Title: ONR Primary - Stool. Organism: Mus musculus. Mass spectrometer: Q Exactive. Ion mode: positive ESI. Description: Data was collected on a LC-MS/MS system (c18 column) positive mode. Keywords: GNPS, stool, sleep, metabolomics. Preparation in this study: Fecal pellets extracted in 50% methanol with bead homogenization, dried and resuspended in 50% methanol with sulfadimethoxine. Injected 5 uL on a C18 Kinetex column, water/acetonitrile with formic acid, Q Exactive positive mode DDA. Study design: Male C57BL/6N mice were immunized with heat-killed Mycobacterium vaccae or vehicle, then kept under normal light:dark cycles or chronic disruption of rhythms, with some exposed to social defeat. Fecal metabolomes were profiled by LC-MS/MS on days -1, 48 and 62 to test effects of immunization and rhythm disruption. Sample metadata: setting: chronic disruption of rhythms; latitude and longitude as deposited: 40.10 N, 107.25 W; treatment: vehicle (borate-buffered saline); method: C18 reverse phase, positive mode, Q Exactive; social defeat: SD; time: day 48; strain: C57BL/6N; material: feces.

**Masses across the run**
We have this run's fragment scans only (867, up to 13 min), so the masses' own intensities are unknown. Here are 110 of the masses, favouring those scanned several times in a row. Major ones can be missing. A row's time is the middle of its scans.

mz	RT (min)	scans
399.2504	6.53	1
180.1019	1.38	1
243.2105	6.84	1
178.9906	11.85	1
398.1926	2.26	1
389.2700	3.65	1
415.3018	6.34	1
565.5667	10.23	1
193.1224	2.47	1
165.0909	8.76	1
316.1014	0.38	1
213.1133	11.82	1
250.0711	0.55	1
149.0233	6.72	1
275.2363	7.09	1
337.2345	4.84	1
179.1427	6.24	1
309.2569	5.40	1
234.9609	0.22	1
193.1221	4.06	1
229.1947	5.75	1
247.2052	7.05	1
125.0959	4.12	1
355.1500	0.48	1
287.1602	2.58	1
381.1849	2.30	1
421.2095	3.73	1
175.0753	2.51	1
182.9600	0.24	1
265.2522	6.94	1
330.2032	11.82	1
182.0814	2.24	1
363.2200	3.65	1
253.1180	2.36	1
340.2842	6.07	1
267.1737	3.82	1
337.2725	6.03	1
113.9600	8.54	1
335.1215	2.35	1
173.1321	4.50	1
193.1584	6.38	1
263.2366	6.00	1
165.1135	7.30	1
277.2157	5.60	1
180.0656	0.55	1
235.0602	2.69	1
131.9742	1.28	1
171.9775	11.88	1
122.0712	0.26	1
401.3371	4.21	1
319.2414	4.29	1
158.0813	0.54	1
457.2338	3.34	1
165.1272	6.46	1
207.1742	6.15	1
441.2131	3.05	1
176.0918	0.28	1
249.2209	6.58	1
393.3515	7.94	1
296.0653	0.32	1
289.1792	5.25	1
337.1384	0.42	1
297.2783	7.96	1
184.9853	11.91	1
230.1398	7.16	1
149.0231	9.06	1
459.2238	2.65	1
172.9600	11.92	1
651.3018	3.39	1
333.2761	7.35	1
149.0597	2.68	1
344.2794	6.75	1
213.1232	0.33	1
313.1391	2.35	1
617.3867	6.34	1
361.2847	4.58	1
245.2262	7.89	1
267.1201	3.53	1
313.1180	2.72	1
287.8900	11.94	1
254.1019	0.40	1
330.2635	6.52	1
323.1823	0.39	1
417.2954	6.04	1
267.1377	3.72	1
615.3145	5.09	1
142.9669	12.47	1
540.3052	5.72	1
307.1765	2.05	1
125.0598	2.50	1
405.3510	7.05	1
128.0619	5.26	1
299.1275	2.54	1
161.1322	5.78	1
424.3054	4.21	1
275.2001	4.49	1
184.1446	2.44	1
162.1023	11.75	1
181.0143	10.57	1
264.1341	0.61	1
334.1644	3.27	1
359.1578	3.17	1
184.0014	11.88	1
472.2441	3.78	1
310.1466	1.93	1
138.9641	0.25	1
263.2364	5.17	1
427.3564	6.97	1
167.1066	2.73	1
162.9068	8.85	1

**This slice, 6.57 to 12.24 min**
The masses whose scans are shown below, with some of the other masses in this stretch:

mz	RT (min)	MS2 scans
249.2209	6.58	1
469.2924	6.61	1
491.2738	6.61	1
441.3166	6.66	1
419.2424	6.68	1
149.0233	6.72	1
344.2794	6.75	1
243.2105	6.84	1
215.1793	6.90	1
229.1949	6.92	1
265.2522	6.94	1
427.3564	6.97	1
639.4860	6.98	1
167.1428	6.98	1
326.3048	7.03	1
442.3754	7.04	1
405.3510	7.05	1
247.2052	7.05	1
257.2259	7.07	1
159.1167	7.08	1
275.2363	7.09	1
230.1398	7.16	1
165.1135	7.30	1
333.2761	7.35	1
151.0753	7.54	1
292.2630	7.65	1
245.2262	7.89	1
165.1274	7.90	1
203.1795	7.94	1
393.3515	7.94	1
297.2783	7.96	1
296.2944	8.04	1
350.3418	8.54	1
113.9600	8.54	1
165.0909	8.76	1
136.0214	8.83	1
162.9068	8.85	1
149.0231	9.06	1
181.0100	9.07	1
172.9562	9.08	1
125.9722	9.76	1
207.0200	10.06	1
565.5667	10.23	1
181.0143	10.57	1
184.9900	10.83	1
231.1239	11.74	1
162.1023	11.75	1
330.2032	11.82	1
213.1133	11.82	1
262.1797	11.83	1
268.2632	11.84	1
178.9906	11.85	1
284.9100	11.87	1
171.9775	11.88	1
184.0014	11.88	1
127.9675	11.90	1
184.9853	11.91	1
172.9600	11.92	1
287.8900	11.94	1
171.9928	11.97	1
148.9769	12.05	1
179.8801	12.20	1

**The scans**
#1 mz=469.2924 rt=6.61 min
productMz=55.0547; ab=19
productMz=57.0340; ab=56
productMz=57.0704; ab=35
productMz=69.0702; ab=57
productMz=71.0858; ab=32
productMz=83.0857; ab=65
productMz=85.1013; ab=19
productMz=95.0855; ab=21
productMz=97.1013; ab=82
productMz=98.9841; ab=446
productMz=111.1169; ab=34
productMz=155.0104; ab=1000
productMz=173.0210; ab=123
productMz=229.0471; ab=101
[M+H]+ of LPG O-16:1, C22H45O8P. Confidence 0.93.

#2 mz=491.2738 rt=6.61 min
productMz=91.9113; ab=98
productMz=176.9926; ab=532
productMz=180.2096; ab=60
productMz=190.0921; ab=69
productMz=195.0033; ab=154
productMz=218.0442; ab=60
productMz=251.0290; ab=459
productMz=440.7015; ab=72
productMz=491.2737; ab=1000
Appears at about the same time as scan 1, and the two masses fit one molecule, C22H45O8P, as [M+H]+ there and [M+Na]+ here. Tentatively the lipid LPG O-16:1 (C22H45O8P, [M+Na]+). This scan alone may not settle the call. Confidence 0.66.

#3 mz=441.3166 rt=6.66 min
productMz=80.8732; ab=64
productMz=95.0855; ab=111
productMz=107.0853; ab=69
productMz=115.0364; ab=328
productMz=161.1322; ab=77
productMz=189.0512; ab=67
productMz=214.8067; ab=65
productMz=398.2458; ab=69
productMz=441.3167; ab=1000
By mass alone: 161.1322 C12H17+, 107.0853 C8H11+, 95.0855 C7H11+.

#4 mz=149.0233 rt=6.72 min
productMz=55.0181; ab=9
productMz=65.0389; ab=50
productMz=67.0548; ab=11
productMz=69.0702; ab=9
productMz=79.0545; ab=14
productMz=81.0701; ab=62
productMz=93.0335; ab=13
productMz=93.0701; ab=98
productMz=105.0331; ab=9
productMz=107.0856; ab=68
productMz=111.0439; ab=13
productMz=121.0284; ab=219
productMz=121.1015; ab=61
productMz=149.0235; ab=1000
The ion is C8H5O3+.

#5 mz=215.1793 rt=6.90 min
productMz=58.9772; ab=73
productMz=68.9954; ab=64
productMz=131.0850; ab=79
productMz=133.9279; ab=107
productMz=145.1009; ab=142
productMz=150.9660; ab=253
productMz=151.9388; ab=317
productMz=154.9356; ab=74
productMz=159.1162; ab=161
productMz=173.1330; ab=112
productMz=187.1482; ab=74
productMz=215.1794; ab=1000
The ion is C16H23+. This scan alone may not settle the call.

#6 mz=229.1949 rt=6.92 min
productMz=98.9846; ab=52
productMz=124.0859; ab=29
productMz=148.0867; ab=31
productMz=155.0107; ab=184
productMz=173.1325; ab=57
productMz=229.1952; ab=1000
Tentative composition C17H25+. This scan alone may not settle the call.

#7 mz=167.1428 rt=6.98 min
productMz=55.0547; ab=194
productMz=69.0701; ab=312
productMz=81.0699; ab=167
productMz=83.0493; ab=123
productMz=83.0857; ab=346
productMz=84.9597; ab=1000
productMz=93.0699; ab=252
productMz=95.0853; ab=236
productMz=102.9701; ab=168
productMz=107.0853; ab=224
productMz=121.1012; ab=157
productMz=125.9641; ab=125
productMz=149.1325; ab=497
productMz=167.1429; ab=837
The ion is C11H19O+. Confidence 1.00.

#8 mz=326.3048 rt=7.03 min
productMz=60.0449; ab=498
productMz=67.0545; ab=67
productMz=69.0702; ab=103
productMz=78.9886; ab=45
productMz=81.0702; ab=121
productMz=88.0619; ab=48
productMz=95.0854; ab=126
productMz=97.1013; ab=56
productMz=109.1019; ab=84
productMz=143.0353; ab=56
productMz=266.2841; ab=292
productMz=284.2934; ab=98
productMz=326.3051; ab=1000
Likely the lipid Cer 20:0;O2 (C20H41NO3, [M+H-H2O]+). Confidence 0.78.

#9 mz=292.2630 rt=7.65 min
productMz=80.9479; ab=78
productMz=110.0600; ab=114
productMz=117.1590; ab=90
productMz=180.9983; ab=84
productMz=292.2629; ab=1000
C19H34NO+; most likely C19H33NO as [M+H]+. No structure assigned.

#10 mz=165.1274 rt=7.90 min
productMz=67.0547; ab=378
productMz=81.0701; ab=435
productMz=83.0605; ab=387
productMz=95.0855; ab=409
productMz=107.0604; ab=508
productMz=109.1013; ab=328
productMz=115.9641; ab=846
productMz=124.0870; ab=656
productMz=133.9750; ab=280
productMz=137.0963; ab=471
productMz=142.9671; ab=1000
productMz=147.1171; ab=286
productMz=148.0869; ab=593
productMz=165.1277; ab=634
Tentative composition C11H17O+.

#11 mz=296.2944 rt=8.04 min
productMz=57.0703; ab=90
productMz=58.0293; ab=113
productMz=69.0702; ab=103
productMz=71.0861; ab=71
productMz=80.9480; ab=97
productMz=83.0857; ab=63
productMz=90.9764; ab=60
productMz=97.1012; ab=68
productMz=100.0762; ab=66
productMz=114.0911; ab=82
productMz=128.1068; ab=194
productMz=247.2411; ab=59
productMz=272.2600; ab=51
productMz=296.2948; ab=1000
C19H38NO+; most likely C19H37NO as [M+H]+. No structure assigned. Confidence 0.72.

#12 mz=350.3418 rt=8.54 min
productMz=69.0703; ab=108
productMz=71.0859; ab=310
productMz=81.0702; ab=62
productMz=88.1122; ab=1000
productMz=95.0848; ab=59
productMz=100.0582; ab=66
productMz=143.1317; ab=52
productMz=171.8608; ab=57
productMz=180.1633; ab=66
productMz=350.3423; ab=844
[M+H]+ of C23H43NO; probably amylamine-C18:2, CCCCCC=CCC=CCCCCCCCC(=O)NCCCCC or a near isomer. Confidence 0.86.
Candidates for C23H43NO [M+H]+, with the chance of each:
0.35 amylamine-C18:2, CCCCCC=CCC=CCCCCCCCC(=O)NCCCCC
0.65 other

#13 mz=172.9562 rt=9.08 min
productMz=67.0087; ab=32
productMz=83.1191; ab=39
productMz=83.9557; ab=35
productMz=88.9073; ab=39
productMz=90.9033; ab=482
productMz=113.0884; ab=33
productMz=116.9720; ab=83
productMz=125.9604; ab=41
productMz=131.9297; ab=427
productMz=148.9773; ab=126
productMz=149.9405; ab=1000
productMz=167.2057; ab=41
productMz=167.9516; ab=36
Reads as inorganic or metal-containing ion. Confidence 0.80.

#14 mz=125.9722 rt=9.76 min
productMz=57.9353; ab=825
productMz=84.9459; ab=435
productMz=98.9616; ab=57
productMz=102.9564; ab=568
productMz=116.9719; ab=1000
Reads as inorganic or metal-containing ion. Confidence 0.80.

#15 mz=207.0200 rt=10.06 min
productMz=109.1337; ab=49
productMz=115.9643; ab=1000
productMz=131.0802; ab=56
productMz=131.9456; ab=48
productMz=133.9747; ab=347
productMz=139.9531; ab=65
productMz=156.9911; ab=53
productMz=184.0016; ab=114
Reads as inorganic or metal-containing ion. This scan alone may not settle the call. Confidence 0.78.

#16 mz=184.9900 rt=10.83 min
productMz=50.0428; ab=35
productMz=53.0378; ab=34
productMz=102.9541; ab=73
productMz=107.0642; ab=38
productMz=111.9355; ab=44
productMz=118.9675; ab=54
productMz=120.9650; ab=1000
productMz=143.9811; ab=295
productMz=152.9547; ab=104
Reads as inorganic or metal-containing ion. Confidence 0.80.

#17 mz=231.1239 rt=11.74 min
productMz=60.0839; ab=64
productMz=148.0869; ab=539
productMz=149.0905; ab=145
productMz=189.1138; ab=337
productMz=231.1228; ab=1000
C12H15N4O+; most likely C12H14N4O as [M+H]+. No structure assigned. Confidence 0.88.
Candidates for C12H14N4O [M+H]+, with the chance of each:
0.07 CNc1ncc(-c2cc(C)no2)c(C2CC2)n1
0.04 4-(2-amino-4-methylbenzimidazol-1-yl)pyrrolidin-2-one, Cc1cccc2c1nc(N)n2C1CNC(=O)C1
0.04 4-(2-amino-5-methylbenzimidazol-1-yl)pyrrolidin-2-one, Cc1ccc2c(c1)nc(N)n2C1CNC(=O)C1
0.85 other

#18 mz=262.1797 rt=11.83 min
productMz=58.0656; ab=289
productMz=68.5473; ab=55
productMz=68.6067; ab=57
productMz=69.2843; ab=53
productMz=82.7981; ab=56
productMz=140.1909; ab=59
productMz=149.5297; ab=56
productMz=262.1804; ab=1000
The ion is C16H24NO2+. This scan alone may not settle the call.

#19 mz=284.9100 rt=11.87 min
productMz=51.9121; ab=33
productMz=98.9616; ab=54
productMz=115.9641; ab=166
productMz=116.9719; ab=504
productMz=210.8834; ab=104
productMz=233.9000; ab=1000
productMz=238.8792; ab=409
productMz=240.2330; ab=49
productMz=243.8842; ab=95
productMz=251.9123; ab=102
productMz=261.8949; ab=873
Reads as inorganic or metal-containing ion. Confidence 0.80.

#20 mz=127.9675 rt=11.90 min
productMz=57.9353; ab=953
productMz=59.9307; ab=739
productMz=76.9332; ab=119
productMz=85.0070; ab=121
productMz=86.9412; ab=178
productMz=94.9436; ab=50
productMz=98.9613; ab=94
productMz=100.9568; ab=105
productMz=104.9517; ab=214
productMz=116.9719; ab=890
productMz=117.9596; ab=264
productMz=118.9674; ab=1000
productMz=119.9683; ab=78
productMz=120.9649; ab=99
Reads as inorganic or metal-containing ion. Confidence 0.80.

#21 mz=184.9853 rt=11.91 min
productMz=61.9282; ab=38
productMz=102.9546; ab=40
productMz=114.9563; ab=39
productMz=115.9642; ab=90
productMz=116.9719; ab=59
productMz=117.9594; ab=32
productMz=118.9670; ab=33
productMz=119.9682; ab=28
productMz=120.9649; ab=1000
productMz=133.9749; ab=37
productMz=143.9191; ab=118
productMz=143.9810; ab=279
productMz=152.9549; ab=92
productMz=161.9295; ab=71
Reads as inorganic or metal-containing ion. Confidence 0.80.

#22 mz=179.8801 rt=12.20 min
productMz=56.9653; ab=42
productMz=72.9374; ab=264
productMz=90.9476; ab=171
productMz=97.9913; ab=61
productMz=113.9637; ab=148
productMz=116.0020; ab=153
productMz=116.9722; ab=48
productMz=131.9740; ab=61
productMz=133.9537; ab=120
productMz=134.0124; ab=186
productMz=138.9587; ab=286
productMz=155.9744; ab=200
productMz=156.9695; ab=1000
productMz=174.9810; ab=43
Reads as inorganic or metal-containing ion. Confidence 0.80.

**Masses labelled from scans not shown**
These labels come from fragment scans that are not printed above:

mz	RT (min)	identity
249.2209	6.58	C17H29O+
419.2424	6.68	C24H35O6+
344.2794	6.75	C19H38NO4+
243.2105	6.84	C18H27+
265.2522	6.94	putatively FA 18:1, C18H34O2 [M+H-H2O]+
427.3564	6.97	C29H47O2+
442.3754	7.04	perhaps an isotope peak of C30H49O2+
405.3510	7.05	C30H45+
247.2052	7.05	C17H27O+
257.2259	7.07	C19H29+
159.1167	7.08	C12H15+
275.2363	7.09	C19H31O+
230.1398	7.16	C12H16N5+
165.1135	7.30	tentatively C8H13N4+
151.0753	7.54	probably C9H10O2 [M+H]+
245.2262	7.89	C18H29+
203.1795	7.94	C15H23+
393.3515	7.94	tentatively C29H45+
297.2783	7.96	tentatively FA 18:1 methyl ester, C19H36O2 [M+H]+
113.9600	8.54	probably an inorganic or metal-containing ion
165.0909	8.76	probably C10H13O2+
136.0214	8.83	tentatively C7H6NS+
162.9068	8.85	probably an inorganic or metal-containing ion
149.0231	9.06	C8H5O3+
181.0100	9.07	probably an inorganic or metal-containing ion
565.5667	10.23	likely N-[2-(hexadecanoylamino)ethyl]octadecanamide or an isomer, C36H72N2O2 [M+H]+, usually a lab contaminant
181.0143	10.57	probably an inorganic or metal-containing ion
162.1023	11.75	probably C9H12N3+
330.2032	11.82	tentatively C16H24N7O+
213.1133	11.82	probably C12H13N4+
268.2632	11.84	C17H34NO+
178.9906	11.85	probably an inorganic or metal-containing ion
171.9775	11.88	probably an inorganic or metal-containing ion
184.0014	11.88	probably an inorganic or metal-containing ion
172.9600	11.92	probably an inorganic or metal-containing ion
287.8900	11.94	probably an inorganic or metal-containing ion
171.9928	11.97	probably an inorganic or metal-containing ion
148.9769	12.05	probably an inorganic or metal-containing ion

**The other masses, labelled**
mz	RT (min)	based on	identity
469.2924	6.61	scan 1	LPG O-16:1, C22H45O8P [M+H]+
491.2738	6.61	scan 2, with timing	probably [M+Na]+ of the molecule that gives 469.2924 (LPG O-16:1)
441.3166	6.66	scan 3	unknown
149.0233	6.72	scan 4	probably C8H5O3+
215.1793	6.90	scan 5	probably C16H23+
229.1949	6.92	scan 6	tentatively C17H25+
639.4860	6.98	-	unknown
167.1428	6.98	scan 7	C11H19O+
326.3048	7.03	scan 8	likely Cer 20:0;O2, C20H41NO3 [M+H-H2O]+
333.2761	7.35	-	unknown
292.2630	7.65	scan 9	probably C19H33NO [M+H]+
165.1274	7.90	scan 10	tentatively C11H17O+
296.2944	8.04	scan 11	probably C19H37NO [M+H]+
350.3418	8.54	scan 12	likely amylamine-C18:2 or an isomer, C23H43NO [M+H]+
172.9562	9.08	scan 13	probably an inorganic or metal-containing ion
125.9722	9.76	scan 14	probably an inorganic or metal-containing ion
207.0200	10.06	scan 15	probably an inorganic or metal-containing ion
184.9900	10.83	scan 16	probably an inorganic or metal-containing ion
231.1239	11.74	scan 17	probably C12H14N4O [M+H]+
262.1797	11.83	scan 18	probably C16H24NO2+
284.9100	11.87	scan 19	probably an inorganic or metal-containing ion
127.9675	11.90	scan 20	probably an inorganic or metal-containing ion
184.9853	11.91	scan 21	probably an inorganic or metal-containing ion
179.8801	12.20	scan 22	probably an inorganic or metal-containing ion

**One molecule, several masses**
- At 6.61 min, 2 masses probably come from one molecule, LPG O-16:1 (C22H45O8P): 469.2924 [M+H]+ and 491.2738 [M+Na]+.